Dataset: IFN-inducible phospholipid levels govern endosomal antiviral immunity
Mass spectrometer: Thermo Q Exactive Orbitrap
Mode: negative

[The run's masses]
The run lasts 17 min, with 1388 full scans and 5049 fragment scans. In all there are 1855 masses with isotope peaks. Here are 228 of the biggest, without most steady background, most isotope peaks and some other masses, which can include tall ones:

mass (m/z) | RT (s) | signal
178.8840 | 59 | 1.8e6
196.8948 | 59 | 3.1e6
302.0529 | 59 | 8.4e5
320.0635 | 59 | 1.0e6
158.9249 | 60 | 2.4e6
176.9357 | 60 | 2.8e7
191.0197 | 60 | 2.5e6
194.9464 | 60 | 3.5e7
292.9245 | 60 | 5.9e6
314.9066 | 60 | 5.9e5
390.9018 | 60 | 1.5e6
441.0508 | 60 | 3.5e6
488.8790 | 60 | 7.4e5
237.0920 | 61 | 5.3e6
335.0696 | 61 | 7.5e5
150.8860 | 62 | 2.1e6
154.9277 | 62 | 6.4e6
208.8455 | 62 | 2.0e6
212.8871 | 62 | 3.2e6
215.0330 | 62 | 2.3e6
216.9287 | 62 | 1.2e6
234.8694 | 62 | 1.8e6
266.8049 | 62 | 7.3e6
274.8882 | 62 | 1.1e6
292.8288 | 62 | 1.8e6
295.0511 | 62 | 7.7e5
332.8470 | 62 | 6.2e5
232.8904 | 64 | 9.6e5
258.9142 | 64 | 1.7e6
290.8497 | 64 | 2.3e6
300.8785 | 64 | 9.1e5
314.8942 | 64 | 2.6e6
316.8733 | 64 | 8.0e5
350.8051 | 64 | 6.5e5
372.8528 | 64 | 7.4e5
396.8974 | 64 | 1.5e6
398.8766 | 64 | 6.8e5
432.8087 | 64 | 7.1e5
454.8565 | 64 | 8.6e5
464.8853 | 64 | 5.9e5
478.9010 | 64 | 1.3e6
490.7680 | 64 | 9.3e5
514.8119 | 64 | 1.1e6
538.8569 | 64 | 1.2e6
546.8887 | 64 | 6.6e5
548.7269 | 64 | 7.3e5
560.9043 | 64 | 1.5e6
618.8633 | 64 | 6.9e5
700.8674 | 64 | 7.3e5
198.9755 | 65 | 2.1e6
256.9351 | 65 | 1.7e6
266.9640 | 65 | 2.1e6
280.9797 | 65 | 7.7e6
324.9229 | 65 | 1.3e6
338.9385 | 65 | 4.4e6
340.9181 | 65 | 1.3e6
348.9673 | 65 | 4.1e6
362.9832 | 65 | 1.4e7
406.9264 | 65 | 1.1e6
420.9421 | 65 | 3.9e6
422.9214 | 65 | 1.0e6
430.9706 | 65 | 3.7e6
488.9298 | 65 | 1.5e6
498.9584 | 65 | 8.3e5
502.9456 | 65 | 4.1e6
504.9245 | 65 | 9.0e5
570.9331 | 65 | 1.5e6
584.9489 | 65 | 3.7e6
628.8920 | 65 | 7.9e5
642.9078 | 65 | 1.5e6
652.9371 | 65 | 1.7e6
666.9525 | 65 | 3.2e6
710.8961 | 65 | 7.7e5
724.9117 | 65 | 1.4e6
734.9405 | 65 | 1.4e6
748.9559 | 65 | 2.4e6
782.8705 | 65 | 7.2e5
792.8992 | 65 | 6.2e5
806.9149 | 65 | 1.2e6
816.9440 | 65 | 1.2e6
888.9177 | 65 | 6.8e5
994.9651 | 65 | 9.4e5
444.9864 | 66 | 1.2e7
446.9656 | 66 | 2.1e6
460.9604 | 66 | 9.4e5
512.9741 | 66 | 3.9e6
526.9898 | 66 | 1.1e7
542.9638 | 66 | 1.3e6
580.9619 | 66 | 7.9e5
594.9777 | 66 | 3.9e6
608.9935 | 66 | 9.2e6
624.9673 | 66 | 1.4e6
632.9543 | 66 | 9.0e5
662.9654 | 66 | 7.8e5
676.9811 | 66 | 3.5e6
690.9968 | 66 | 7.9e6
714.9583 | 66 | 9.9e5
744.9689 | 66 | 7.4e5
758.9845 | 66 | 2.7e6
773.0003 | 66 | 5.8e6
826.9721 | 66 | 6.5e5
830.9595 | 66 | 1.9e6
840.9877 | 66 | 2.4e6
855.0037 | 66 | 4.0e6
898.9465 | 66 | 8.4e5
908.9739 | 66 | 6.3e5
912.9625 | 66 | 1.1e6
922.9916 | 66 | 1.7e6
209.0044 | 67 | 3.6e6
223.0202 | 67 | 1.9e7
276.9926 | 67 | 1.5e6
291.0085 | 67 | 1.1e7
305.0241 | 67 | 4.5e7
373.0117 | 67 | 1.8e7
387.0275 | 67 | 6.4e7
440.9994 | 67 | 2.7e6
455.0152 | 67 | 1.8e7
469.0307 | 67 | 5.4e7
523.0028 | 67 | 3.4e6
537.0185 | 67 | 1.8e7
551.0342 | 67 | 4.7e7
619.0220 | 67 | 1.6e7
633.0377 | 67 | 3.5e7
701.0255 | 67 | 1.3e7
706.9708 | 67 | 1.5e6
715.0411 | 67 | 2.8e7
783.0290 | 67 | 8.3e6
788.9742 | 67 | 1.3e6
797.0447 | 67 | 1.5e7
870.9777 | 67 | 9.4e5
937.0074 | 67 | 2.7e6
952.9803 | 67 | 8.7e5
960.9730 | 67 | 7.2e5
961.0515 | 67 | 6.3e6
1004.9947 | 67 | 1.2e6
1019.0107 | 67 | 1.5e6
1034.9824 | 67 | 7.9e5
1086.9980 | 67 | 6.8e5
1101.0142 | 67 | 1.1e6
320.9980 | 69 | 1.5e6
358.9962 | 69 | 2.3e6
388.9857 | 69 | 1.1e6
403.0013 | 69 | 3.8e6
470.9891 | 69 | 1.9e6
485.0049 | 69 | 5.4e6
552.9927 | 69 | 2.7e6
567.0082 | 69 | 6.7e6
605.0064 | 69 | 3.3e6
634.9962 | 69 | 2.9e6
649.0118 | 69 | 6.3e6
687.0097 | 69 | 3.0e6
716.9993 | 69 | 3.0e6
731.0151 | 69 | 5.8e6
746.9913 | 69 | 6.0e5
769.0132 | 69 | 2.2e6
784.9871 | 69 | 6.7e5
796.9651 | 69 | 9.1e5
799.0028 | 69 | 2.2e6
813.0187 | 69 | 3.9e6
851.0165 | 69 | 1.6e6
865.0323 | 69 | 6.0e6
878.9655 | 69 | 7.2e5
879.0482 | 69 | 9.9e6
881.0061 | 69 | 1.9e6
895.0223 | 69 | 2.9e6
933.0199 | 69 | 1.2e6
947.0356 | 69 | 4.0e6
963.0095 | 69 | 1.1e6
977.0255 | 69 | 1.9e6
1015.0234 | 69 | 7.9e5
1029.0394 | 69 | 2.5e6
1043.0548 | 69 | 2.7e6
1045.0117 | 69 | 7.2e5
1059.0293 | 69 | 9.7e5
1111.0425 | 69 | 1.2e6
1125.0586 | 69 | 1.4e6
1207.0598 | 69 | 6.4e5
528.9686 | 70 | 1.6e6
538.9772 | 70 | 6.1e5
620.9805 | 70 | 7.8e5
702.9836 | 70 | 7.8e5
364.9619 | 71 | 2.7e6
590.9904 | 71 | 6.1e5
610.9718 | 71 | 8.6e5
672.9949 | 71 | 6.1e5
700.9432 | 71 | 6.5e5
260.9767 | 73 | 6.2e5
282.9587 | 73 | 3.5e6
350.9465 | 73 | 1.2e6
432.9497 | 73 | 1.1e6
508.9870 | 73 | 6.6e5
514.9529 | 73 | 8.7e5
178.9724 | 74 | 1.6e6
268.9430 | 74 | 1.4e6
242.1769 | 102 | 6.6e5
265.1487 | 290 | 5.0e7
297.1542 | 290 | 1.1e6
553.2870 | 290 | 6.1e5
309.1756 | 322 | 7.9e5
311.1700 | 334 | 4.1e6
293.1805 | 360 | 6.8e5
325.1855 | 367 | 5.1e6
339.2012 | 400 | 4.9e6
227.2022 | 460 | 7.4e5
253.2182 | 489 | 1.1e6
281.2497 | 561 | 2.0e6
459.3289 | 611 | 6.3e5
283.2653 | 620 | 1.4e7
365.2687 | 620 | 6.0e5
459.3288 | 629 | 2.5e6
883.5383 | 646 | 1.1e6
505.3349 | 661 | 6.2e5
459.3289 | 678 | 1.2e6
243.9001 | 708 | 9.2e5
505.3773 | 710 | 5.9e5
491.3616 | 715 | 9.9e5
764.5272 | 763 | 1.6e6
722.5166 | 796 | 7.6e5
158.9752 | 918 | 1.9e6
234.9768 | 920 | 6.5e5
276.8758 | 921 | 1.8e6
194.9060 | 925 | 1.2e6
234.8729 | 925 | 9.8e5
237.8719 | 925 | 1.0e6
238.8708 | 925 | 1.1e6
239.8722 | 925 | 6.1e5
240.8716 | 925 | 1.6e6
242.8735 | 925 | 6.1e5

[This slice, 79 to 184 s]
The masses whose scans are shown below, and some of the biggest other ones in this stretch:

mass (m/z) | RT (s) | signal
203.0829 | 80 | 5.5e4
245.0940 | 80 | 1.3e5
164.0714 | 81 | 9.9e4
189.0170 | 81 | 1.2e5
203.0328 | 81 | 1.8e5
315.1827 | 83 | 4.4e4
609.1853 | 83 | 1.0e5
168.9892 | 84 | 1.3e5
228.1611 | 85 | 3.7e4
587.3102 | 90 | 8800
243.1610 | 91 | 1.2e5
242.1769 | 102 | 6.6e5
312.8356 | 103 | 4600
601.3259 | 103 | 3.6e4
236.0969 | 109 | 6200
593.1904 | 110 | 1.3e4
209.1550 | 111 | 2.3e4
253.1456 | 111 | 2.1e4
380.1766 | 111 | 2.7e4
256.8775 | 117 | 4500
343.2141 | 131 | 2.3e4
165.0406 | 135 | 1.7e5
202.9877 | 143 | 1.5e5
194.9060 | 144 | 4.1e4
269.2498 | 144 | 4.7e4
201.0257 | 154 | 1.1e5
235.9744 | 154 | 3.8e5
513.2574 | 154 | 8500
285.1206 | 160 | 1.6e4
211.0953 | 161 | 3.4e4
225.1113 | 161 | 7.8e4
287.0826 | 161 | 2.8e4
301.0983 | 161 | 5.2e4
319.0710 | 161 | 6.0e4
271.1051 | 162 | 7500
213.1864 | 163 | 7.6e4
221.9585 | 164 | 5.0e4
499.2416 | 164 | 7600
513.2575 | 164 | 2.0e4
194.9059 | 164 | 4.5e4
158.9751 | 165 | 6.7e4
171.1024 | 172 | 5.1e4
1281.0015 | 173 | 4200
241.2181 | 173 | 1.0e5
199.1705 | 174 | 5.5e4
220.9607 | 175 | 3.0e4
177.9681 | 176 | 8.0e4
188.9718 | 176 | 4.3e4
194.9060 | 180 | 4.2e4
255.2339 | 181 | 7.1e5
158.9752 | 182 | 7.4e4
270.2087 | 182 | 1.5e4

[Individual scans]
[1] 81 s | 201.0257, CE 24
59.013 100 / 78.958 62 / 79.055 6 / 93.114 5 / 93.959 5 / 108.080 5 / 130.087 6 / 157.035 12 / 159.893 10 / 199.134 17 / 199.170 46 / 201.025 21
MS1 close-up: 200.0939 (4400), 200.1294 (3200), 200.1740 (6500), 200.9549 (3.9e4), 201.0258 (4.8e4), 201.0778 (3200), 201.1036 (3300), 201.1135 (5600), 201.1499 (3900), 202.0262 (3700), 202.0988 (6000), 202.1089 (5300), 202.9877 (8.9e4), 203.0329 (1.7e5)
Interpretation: Unassigned. The spectrum may be mixed.

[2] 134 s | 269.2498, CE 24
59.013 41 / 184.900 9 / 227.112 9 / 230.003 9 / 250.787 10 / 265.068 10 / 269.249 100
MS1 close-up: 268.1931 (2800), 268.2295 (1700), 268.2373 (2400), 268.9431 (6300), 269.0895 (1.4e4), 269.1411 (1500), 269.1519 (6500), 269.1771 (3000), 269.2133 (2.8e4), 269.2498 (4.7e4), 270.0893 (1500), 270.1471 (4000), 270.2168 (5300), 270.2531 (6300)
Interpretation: Ion formula probably C17H33O2-. The spectrum may be mixed.

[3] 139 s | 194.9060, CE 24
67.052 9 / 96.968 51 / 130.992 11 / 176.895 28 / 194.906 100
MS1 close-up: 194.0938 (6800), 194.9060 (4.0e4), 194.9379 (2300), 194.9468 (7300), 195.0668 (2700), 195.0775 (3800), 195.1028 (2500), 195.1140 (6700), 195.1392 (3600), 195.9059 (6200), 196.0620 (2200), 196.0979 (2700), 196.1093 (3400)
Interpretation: Likely inorganic or metal-containing ion. Confidence 0.65.

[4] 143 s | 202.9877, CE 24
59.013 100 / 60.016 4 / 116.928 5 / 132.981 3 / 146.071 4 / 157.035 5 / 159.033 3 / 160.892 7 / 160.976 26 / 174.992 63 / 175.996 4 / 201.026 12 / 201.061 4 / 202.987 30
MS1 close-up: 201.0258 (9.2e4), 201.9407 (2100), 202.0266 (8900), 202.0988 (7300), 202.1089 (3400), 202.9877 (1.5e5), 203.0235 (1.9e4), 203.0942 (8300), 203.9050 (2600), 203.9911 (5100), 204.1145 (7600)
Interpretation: Neutral losses: CO to 174.992, C2H2O to 160.976.

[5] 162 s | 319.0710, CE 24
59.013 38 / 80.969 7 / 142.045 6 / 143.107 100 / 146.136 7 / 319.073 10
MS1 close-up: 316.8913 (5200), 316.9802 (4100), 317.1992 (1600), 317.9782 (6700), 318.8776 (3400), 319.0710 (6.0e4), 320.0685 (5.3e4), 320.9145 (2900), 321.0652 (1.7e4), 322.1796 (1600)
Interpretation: Ranked ion formulas (unconfirmed): C14H15N4OS2-, score 0.28.

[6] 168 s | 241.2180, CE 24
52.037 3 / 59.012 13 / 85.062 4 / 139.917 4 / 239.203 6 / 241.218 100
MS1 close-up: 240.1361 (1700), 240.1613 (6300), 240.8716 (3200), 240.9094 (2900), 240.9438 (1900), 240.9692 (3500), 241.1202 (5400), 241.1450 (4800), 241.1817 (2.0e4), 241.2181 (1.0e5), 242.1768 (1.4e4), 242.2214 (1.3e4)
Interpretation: Ion formula probably C15H29O2-. This scan alone may not settle the call.

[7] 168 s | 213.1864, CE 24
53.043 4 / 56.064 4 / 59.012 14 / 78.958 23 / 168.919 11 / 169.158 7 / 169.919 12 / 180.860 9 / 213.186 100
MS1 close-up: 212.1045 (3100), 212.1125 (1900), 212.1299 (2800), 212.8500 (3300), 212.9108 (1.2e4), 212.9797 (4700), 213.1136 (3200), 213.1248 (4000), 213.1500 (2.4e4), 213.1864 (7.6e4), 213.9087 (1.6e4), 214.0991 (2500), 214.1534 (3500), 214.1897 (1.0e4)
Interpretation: Ion formula probably C13H25O2-. This scan alone may not settle the call.

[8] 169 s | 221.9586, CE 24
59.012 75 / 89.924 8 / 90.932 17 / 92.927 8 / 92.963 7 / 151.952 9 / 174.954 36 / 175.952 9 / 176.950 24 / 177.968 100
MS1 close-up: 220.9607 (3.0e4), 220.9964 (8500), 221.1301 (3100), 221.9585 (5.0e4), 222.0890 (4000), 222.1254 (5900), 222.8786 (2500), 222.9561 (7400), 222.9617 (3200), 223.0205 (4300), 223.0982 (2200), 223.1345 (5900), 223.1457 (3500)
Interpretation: Likely inorganic or metal-containing ion. Confidence 0.80.

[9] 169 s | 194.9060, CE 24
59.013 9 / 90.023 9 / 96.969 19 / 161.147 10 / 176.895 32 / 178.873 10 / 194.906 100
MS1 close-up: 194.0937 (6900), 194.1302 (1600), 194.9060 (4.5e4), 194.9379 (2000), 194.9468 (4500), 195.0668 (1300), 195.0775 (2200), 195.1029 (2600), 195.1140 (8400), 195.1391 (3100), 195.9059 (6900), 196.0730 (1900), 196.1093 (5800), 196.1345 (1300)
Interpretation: Likely inorganic or metal-containing ion. This scan alone may not settle the call. Confidence 0.78.

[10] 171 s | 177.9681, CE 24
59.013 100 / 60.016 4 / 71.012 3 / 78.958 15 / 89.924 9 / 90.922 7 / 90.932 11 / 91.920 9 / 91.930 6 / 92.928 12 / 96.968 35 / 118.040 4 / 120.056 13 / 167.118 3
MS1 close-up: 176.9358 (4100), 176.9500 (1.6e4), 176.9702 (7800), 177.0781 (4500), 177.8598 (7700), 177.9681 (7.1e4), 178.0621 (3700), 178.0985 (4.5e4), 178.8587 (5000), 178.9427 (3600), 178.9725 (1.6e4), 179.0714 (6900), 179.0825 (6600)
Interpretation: Likely inorganic or metal-containing ion. Confidence 0.80.

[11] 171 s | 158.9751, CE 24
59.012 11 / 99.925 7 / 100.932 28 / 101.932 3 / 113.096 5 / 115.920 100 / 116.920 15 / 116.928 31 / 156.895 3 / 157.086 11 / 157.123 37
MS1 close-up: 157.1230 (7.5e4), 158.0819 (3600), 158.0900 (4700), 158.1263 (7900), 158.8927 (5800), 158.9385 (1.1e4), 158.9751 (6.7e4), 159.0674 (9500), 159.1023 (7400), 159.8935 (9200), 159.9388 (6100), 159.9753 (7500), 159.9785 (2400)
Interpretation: Likely inorganic or metal-containing ion. Confidence 0.80.

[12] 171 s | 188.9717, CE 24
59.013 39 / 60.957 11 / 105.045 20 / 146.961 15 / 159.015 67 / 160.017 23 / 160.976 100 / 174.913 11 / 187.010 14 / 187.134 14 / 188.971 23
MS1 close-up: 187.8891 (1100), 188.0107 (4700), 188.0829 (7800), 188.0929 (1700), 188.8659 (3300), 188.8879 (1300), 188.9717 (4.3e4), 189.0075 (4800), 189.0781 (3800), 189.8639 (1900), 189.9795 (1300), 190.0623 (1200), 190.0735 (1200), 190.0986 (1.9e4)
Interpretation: Neutral losses: CO to 160.976, C2H2O to 146.961.

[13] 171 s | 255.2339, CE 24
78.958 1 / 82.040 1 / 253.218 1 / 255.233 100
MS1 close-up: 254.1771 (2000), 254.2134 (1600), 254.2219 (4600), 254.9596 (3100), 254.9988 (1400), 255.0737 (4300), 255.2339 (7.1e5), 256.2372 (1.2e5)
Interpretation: Ion formula probably C16H31O2-.

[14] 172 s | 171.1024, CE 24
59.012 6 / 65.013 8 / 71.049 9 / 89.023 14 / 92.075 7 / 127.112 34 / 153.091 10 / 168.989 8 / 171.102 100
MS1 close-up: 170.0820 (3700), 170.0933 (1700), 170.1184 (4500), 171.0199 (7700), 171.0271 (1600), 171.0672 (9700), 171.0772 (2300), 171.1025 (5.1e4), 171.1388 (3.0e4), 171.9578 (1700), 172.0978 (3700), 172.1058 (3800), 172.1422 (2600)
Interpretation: Neutral losses: CO2 to 127.112. The spectrum may be mixed.

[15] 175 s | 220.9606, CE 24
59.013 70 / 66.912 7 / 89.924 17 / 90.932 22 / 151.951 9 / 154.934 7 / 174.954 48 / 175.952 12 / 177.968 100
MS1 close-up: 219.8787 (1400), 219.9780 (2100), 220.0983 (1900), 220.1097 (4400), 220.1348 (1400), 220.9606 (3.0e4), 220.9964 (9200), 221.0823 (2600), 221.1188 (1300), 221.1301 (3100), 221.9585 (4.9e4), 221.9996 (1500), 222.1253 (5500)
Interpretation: Likely inorganic or metal-containing ion. Confidence 0.80.

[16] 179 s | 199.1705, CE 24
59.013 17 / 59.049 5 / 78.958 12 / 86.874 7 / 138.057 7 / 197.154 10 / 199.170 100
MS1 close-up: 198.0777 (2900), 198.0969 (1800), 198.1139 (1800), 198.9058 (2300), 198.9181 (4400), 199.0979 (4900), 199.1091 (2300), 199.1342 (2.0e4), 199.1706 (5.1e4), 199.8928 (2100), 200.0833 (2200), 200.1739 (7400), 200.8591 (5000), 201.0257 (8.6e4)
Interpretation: Likely formula C12H24O2 ([M-H]-, ion C12H23O2-).

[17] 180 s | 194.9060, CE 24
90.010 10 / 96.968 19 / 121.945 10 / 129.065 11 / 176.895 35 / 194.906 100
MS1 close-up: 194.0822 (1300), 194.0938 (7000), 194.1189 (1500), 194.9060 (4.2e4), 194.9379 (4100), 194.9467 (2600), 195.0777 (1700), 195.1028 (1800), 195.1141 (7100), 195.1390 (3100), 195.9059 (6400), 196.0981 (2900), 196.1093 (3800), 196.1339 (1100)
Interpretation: Likely inorganic or metal-containing ion. Confidence 0.65.

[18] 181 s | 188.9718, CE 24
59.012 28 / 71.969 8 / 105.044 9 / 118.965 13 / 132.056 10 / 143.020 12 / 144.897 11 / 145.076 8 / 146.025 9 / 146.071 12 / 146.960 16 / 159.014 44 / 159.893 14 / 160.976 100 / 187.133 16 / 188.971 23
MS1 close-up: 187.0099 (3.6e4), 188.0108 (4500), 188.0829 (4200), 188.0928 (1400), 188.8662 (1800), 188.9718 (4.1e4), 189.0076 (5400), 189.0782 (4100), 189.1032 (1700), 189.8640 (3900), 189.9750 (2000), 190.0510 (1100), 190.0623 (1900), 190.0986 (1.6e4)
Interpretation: Neutral losses: CO to 160.976, C2H2O to 146.960.

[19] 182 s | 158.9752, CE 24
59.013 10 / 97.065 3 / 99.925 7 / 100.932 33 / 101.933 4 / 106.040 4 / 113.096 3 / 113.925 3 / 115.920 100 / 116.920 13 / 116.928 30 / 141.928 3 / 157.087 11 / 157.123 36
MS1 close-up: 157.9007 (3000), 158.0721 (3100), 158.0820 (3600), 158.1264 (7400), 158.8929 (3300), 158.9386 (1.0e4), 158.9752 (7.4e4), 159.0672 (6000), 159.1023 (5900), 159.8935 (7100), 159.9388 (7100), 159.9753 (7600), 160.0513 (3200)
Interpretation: Likely inorganic or metal-containing ion. Confidence 0.80.

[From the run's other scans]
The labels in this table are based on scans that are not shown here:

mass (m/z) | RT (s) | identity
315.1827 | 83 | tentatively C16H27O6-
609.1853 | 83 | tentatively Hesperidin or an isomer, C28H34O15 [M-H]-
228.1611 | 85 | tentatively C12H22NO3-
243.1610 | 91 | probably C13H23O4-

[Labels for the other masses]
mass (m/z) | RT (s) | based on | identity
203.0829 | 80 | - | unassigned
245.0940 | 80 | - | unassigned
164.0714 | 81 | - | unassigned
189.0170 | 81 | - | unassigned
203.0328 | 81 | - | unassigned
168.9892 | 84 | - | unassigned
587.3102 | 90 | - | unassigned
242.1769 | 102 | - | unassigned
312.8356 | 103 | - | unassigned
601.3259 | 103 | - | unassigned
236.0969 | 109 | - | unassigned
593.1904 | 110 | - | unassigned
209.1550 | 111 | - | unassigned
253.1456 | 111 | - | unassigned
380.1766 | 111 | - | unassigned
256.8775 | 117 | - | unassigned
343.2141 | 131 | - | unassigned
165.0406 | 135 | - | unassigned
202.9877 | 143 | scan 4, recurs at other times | unassigned (perhaps background, or a peak's tail)
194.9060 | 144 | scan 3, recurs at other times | probably an inorganic or metal-containing ion (perhaps background, or a peak's tail)
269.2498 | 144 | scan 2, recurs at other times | tentatively C17H33O2- (the spectrum may be mixed) (perhaps background, or a peak's tail)
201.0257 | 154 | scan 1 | unassigned
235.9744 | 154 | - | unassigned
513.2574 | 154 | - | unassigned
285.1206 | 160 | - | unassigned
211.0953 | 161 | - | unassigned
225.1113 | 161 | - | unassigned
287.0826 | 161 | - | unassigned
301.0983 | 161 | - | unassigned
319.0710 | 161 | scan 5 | unassigned
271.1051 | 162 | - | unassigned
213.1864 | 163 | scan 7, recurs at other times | tentatively C13H25O2- (perhaps background, or a peak's tail)
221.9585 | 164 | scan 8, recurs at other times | probably an inorganic or metal-containing ion (perhaps background, or a peak's tail)
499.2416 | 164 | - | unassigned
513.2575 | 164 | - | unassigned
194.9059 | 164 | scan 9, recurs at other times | probably an inorganic or metal-containing ion (perhaps background, or a peak's tail)
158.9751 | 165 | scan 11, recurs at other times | probably an inorganic or metal-containing ion (perhaps background, or a peak's tail)
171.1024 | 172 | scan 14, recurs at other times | unassigned (perhaps background, or a peak's tail)
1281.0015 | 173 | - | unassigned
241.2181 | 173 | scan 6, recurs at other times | tentatively C15H29O2- (perhaps background, or a peak's tail)
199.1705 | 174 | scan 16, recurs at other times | probably C12H24O2 [M-H]- (perhaps background, or a peak's tail)
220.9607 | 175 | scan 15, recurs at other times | probably an inorganic or metal-containing ion (perhaps background, or a peak's tail)
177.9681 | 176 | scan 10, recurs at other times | probably an inorganic or metal-containing ion (perhaps background, or a peak's tail)
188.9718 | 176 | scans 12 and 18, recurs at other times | unassigned (perhaps background, or a peak's tail)
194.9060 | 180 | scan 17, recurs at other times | probably an inorganic or metal-containing ion (perhaps background, or a peak's tail)
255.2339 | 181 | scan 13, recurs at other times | tentatively C16H31O2- (perhaps background, or a peak's tail)
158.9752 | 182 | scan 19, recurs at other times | probably an inorganic or metal-containing ion (perhaps background, or a peak's tail)
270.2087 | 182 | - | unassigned